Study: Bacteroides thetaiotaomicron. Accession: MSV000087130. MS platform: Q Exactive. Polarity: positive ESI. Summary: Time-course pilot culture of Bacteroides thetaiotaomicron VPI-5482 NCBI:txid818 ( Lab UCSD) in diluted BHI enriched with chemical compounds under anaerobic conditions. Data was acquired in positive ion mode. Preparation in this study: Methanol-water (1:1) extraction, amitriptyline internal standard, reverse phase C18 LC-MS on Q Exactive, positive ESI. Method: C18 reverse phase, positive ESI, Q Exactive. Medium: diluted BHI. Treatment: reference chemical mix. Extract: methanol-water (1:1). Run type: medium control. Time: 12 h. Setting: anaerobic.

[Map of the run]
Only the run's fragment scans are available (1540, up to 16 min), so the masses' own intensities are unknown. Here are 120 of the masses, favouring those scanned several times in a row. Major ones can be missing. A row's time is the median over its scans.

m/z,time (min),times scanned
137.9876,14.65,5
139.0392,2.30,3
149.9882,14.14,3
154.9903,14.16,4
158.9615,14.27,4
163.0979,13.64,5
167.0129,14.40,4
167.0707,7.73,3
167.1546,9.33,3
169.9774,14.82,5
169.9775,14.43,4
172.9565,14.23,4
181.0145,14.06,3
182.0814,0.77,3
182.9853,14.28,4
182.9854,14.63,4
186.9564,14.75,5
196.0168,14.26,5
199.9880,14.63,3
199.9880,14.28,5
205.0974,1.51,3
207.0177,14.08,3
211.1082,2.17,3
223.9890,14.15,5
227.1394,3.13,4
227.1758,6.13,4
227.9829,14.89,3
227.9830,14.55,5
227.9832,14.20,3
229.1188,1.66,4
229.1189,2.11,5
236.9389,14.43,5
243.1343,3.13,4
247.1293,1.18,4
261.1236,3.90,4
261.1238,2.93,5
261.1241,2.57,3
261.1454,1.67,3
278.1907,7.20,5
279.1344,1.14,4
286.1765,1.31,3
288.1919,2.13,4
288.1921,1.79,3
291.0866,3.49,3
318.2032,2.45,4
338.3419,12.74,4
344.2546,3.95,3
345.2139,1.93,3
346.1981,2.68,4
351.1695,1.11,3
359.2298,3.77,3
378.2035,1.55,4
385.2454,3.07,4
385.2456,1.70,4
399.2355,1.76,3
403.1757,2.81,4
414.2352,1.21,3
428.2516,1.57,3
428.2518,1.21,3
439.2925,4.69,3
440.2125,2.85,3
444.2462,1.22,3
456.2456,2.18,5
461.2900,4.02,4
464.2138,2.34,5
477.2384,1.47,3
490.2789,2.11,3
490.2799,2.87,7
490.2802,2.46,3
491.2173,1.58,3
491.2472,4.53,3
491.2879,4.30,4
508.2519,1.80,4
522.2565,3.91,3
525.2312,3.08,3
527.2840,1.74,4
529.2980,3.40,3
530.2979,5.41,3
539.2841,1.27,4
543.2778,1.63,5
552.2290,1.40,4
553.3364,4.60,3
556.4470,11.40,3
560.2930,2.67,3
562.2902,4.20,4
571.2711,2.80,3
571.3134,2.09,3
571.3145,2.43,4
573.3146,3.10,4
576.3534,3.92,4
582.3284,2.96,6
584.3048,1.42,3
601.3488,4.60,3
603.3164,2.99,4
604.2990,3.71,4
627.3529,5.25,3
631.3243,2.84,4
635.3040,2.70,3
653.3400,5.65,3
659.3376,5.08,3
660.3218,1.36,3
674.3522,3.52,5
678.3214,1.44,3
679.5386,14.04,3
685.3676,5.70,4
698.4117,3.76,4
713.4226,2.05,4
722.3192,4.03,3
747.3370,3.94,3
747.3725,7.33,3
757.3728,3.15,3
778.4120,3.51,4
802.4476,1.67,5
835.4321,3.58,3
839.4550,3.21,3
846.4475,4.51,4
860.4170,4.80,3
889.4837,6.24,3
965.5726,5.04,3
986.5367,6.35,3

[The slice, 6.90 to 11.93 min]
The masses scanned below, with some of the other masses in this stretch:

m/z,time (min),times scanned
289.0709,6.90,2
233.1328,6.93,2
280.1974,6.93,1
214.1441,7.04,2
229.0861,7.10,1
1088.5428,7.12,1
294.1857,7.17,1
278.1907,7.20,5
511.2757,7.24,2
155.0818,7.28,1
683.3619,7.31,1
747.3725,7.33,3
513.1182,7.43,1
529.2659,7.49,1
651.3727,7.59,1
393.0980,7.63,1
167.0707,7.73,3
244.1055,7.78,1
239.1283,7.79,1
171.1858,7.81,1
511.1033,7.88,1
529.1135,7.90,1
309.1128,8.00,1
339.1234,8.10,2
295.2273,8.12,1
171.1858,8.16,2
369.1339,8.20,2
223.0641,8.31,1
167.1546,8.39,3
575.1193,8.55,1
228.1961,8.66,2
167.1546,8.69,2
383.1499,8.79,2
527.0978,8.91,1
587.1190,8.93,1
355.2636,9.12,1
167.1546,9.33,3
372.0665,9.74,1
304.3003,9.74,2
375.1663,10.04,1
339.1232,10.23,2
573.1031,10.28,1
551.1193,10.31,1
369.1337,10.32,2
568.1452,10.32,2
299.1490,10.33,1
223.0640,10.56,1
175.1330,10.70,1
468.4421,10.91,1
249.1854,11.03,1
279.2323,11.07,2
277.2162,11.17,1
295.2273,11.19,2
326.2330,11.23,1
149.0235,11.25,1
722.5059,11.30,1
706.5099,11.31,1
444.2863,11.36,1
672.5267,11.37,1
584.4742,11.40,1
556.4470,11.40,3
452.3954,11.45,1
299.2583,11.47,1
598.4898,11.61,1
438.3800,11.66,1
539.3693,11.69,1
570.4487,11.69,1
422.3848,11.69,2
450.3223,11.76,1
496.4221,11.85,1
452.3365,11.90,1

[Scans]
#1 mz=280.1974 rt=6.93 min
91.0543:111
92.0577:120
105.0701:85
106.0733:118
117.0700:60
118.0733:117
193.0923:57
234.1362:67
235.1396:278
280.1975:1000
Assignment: Best ion formula, uncertain: C20H24N+. The selected precursor is its M+2 isotope peak.

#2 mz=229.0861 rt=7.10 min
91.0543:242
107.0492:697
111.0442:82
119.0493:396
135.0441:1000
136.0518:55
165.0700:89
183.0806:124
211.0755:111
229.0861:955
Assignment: Likely O=C1C=C(C=Cc2ccc(O)cc2)C=C(O)C1 (C14H12O3, [M+H]+). Likely class: Stilbenes.
Structure candidates for C14H12O3 [M+H]+, most likely first:
- O=C1C=C(C=Cc2ccc(O)cc2)C=C(O)C1 75%
- none of these 25%
Peak assignments:
- 229.0861 precursor
- 211.0755 C14H11O2+ (loss of H2O)
- 183.0806 C13H11O+ (loss of CH2O2)
- 165.0700 C13H9+ (loss of CH2O2 + H2O)
- 135.0441 C8H7O2+ (*C=CC1=CC(=O)CC(O)=C1)
- 119.0493 C8H7O+ (*C=Cc1ccc(O)cc1)
- 111.0442 C6H7O2+ (*C1=CC(=O)CC(O)=C1)
- 107.0492 C7H7O+
- 91.0543 C7H7+ benzyl/tropylium

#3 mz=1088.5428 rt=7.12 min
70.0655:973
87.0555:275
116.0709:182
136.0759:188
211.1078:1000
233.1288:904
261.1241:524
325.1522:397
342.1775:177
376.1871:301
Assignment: Best ion formula, uncertain: C53H74N11O14+.
Peak assignments:
- 342.1775 C14H24N5O5+
- 261.1241 C14H17N2O3+
- 233.1288 C13H17N2O2+
- 211.1078 C10H15N2O3+
- 136.0759 C8H10NO+
- 116.0709 C5H10NO2+
- 87.0555 C3H7N2O+
- 70.0655 C4H8N+

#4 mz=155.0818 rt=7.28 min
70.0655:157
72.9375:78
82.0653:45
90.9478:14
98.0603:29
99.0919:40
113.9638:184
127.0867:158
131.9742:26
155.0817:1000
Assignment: The ion is C7H11N2O2+. Likely class: Carboxylic acids and derivatives.
Peak assignments:
- 155.0817 precursor
- 127.0867 C6H11N2O+ (loss of CO)
- 99.0919 C5H11N2+ (loss of C2O2)
- 98.0603 C5H8NO+ (loss of C2H3NO)
- 82.0653 C5H8N+ (loss of C2H3NO2)
- 70.0655 C4H8N+ (loss of C3H3NO2)

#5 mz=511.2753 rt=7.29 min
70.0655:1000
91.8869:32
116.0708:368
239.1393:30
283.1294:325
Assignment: Likely formula C24H38N4O8 ([M+H]+, ion C24H39N4O8+). This scan alone may not settle the call.
Peak assignments:
- 283.1294 C13H19N2O5+
- 116.0708 C5H10NO2+
- 70.0655 C4H8N+

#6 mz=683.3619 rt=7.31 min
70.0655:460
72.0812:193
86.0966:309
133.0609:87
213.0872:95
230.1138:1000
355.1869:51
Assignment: Best ion formula, uncertain: C31H51N6O11+.
Peak assignments:
- 230.1138 C9H16N3O4+
- 213.0872 C9H13N2O4+
- 133.0609 C4H9N2O3+
- 86.0966 C5H12N+
- 72.0812 C4H10N+
- 70.0655 C4H8N+

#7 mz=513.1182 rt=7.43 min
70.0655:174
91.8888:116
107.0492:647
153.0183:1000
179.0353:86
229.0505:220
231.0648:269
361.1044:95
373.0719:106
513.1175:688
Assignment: By mass alone: 107.0492 C7H7O+, 70.0655 C4H8N+.

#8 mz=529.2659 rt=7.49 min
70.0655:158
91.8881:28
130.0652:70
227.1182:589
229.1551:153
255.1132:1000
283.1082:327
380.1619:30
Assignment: Best ion formula, uncertain: C27H37N4O7+. Another ion of the same compound would help confirm this.
Peak assignments:
- 283.1082 C16H15N2O3+
- 255.1132 C15H15N2O2+
- 229.1551 C11H21N2O3+
- 227.1182 C14H15N2O+
- 130.0652 C9H8N+
- 70.0655 C4H8N+

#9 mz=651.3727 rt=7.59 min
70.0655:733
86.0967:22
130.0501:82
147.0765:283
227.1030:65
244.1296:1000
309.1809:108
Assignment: Best ion formula, uncertain: C31H51N6O9+.
Peak assignments:
- 309.1809 C16H25N2O4+
- 244.1296 C10H18N3O4+
- 227.1030 C10H15N2O4+
- 147.0765 C5H11N2O3+
- 130.0501 C5H8NO3+
- 70.0655 C4H8N+

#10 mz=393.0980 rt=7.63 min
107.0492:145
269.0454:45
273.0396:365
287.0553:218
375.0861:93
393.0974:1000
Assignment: Best ion formula, uncertain: C22H17O7+.
Peak assignments:
- 393.0974 precursor
- 375.0861 C22H15O6+ (loss of H2O)
- 287.0553 C15H11O6+
- 273.0396 C14H9O6+
- 269.0454 C15H9O5+
- 107.0492 C7H7O+

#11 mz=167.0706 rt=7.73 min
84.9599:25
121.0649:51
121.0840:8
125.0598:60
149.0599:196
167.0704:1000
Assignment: [M+H]+ of C9H10O3; best candidate, uncertain: Paeonol, COc1ccc(C(C)=O)c(O)c1. Likely class: Organooxygen compounds.
Structure candidates for C9H10O3 [M+H]+, most likely first:
- Paeonol, COc1ccc(C(C)=O)c(O)c1 55%
- COc1cccc(O)c1C(C)=O 6%
- 2'-Hydroxy-5'-methoxyacetophenone, COc1ccc(O)c(C(C)=O)c1 4%
- none of these 35%
Peak assignments:
- 167.0704 precursor
- 149.0599 C9H9O2+ (loss of H2O)
- 125.0598 C7H9O2+ (loss of C2H2O)
- 121.0649 C8H9O+ (loss of CH2O2)

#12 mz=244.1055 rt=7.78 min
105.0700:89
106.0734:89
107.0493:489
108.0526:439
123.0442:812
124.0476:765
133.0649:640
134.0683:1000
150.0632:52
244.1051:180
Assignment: The ion is C15H15O3+. The selected precursor is its M+1 isotope peak.

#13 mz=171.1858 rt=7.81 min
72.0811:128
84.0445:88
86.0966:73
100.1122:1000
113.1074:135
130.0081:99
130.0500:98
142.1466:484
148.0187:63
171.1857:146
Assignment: Likely formula C10H22N2 ([M+H]+, ion C10H23N2+).
Structure candidates for C10H22N2 [M+H]+, most likely first:
- N,N,N',N'-tetraethylethene-1,2-diamine, CCN(C=CN(CC)CC)CC 17%
- none of these 83%
Peak assignments:
- 171.1857 precursor
- 113.1074 C6H13N2+ (loss of C4H10)
- 100.1122 C6H14N+ (loss of C4H9N)
- 86.0966 C5H12N+ (loss of C5H11N)
- 72.0811 C4H10N+ (loss of C6H13N)

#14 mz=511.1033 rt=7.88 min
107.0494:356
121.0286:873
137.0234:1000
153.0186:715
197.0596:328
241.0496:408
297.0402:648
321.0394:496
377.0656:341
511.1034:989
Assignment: By mass alone: 107.0494 C7H7O+.

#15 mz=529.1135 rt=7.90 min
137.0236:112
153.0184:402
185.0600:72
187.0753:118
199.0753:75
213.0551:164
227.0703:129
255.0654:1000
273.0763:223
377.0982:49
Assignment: Best ion formula, uncertain: C29H21O10+. Another ion of the same compound would help confirm this.
Peak assignments:
- 273.0763 C15H13O5+
- 255.0654 C15H11O4+
- 227.0703 C14H11O3+
- 213.0551 C13H9O3+
- 199.0753 C13H11O2+
- 187.0753 C12H11O2+
- 185.0600 C12H9O2+
- 153.0184 C7H5O4+
- 137.0236 C7H5O3+

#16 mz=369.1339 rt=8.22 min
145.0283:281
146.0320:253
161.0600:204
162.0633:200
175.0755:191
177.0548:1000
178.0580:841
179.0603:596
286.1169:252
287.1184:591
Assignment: Likely curcumin, COc1cc(C=CC(=O)CC(=O)C=Cc2ccc(O)c(OC)c2)ccc1O or a close isomer (C21H20O6, [M+H]+). Some main peaks are unassigned, so the spectrum may be mixed.

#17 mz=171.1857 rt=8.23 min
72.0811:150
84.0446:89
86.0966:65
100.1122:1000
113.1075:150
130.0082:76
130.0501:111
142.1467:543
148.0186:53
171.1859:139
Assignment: Likely formula C10H22N2 ([M+H]+, ion C10H23N2+).
Structure candidates for C10H22N2 [M+H]+, most likely first:
- N,N,N',N'-tetraethylethene-1,2-diamine, CCN(C=CN(CC)CC)CC 17%
- none of these 83%
Peak assignments:
- 171.1859 precursor
- 113.1075 C6H13N2+ (loss of C4H10)
- 100.1122 C6H14N+ (loss of C4H9N)
- 86.0966 C5H12N+ (loss of C5H11N)
- 72.0811 C4H10N+ (loss of C6H13N)

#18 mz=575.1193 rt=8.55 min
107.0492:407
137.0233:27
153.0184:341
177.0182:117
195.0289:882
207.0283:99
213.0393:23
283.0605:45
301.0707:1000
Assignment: Best ion formula, uncertain: C30H23O12+.
Peak assignments:
- 301.0707 C16H13O6+
- 283.0605 C16H11O5+
- 207.0283 C10H7O5+
- 195.0289 C9H7O5+
- 177.0182 C9H5O4+
- 153.0184 C7H5O4+
- 107.0492 C7H7O+

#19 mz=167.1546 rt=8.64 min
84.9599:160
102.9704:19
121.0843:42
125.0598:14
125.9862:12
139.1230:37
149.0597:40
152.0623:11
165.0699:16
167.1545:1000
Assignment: Best ion formula, uncertain: C10H19N2+. This spectrum alone may not be enough to confirm it.

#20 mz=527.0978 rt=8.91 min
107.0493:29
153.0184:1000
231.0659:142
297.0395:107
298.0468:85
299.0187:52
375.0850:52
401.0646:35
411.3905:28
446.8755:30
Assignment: Likely formula C29H18O10 ([M+H]+, ion C29H19O10+).
Peak assignments:
- 297.0395 C16H9O6+
- 231.0659 C13H11O4+
- 153.0184 C7H5O4+

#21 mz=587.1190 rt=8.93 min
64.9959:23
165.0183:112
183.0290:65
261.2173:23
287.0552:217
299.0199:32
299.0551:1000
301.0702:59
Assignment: Tentative formulas, best first: C31H23O12+ 0.83. Top candidate: [M+H]+ of C31H22O12. Under C31H23O12+: peaks explained: 301.0702 C16H13O6+, 299.0551 C16H11O6+, 287.0552 C15H11O6+, 183.0290 C8H7O5+, 165.0183 C8H5O4+.

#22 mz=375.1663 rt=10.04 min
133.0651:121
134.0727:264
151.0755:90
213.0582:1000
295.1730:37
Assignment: Tentative formulas, best first: C18H23N4O5+ 0.11; C18H31O4S2+ 0.11.

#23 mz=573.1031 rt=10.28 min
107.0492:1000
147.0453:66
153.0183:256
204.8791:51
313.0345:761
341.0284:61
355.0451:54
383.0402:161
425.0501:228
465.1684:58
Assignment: Likely formula C30H20O12 ([M+H]+, ion C30H21O12+).
Peak assignments:
- 425.0501 C21H13O10+
- 383.0402 C19H11O9+
- 355.0451 C18H11O8+
- 341.0284 C17H9O8+
- 313.0345 C16H9O7+
- 153.0183 C7H5O4+
- 107.0492 C7H7O+

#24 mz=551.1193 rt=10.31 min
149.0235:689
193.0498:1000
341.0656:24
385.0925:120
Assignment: Likely O=C(O)c1ccc(C(=O)OCCOC(=O)c2ccc(C(=O)OCCOC(=O)c3ccc(C(=O)O)cc3)cc2)cc1 (C28H22O12, [M+H]+). Likely class: Carboxylic acids and derivatives.
Structure candidates for C28H22O12 [M+H]+, most likely first:
- O=C(O)c1ccc(C(=O)OCCOC(=O)c2ccc(C(=O)OCCOC(=O)c3ccc(C(=O)O)cc3)cc2)cc1 74%
- none of these 26%
Peak assignments:
- 385.0925 C20H17O8+ (*CCOC(=O)c1ccc(C(=O)OCCOC(=O)c2ccc(C(=O)O)cc2)cc1)
- 193.0498 C10H9O4+ (*CCOC(=O)c1ccc(C(=O)O)cc1)
- 149.0235 C8H5O3+ (*C(=O)c1ccc(C(=O)O)cc1)

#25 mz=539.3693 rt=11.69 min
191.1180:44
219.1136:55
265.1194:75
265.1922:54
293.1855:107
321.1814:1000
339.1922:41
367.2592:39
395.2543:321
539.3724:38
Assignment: Tentative formulas, best first: C29H51N2O7+ 0.61. Under C29H51N2O7+: assigned product ions: 395.2543 C21H35N2O5+, 339.1922 C17H27N2O5+, 321.1814 C17H25N2O4+, 293.1855 C16H25N2O3+, 265.1922 C15H25N2O2+, 265.1194 C13H17N2O4+, 219.1136 C12H15N2O2+, 191.1180 C11H15N2O+.

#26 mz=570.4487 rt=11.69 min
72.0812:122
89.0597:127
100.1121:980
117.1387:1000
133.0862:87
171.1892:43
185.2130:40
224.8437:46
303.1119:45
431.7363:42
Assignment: Tentative formulas, best first: C31H60N3O6+ 0.60. Under C31H60N3O6+: fragment formulas: 117.1387 C6H17N2+, 100.1121 C6H14N+, 72.0812 C4H10N+.

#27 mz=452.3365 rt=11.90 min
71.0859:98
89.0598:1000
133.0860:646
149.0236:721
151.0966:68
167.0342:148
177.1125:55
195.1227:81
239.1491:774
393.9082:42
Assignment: By mass alone: 151.0966 C6H15O4+, 133.0860 C6H13O3+, 89.0598 C4H9O2+, 71.0859 C5H11+.

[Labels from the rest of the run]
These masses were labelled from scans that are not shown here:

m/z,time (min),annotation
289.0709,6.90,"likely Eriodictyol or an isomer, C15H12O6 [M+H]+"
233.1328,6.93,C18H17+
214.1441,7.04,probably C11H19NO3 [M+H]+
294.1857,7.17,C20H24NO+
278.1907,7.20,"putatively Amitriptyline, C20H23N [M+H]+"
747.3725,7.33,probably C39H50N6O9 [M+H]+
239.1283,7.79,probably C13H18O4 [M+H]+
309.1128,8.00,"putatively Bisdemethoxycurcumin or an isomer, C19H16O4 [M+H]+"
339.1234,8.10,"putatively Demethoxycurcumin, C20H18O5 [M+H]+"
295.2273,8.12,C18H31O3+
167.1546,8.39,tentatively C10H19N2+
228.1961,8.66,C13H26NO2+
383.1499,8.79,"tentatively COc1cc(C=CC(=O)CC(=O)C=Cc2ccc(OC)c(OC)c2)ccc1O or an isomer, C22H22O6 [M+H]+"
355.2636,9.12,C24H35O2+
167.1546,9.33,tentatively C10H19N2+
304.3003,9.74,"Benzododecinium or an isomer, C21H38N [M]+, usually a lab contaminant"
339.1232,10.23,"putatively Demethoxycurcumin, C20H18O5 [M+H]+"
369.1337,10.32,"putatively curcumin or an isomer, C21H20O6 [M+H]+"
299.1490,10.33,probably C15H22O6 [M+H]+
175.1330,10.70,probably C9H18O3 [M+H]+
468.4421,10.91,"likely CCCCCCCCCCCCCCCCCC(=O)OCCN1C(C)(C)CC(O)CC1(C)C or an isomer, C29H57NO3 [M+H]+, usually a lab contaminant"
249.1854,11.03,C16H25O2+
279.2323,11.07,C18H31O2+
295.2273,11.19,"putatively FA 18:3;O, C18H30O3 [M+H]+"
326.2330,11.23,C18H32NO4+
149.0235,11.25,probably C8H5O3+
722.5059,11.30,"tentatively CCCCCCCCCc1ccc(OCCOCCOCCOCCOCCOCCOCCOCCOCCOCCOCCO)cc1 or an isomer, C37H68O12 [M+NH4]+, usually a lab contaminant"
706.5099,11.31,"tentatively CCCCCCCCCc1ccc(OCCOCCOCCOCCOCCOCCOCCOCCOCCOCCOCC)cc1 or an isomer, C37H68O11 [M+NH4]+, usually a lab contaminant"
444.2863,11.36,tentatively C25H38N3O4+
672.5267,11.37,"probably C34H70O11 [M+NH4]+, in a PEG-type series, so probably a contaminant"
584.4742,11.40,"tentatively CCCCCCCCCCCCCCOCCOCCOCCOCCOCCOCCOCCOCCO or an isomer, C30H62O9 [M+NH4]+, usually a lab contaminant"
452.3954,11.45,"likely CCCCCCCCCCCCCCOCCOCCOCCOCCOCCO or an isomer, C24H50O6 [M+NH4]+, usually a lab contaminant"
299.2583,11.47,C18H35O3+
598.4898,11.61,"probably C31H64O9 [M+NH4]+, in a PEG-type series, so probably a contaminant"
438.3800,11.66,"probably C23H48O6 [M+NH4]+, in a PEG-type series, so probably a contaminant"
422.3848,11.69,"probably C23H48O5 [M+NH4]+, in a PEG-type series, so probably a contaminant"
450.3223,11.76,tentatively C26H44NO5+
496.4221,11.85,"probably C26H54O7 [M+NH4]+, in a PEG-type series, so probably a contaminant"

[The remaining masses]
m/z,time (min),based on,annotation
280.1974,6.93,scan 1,perhaps an isotope peak of C20H24N+
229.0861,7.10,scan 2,"likely O=C1C=C(C=Cc2ccc(O)cc2)C=C(O)C1, C14H12O3 [M+H]+"
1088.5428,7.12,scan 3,tentatively C53H74N11O14+
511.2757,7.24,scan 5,probably C24H38N4O8 [M+H]+
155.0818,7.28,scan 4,C7H11N2O2+
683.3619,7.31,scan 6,tentatively C31H51N6O11+
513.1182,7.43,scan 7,unassigned
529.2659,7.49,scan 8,tentatively C27H37N4O7+
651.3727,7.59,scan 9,tentatively C31H51N6O9+
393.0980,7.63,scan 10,tentatively C22H17O7+
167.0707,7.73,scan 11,"tentatively Paeonol, C9H10O3 [M+H]+"
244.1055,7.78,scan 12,perhaps an isotope peak of C15H15O3+
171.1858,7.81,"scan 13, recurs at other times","probably C10H22N2 [M+H]+ (perhaps background, or a peak's tail)"
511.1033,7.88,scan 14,unassigned
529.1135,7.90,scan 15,tentatively C29H21O10+
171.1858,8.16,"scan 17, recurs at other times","probably C10H22N2 [M+H]+ (perhaps background, or a peak's tail)"
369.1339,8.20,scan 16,"likely curcumin or an isomer, C21H20O6 [M+H]+ (the spectrum may be mixed)"
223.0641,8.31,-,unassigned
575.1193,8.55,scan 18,tentatively C30H23O12+
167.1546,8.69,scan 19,tentatively C10H19N2+
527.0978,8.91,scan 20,probably C29H18O10 [M+H]+
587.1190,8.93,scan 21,unassigned
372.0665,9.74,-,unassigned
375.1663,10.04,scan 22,unassigned
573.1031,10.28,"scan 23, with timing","probably C30H20O12 [M+H]+, though it may just be [M+Na]+ of the molecule that gives 551.1193 (C28H22O12), usually a lab contaminant"
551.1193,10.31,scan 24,"likely O=C(O)c1ccc(C(=O)OCCOC(=O)c2ccc(C(=O)OCCOC(=O)c3ccc(C(=O)O)cc3)cc2)cc1, C28H22O12 [M+H]+, usually a lab contaminant"
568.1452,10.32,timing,"probably [M+NH4]+ of the molecule that gives 551.1193 (C28H22O12), usually a lab contaminant"
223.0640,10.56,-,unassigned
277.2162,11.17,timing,probably [M+H-H2O]+ of the molecule that gives 295.2273 (putatively FA 18:3;O)
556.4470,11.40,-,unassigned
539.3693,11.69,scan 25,unassigned
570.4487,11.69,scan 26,unassigned
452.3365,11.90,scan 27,unassigned

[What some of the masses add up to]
- At 10.31 min, 2 masses probably come from one molecule, likely O=C(O)c1ccc(C(=O)OCCOC(=O)c2ccc(C(=O)OCCOC(=O)c3ccc(C(=O)O)cc3)cc2)cc1 (C28H22O12), usually a lab contaminant: 551.1193 [M+H]+ and 568.1452 [M+NH4]+.
- At 11.19 min, 2 masses probably come from one molecule, putatively FA 18:3;O (C18H30O3): 295.2273 [M+H]+ and 277.2162 [M+H-H2O]+.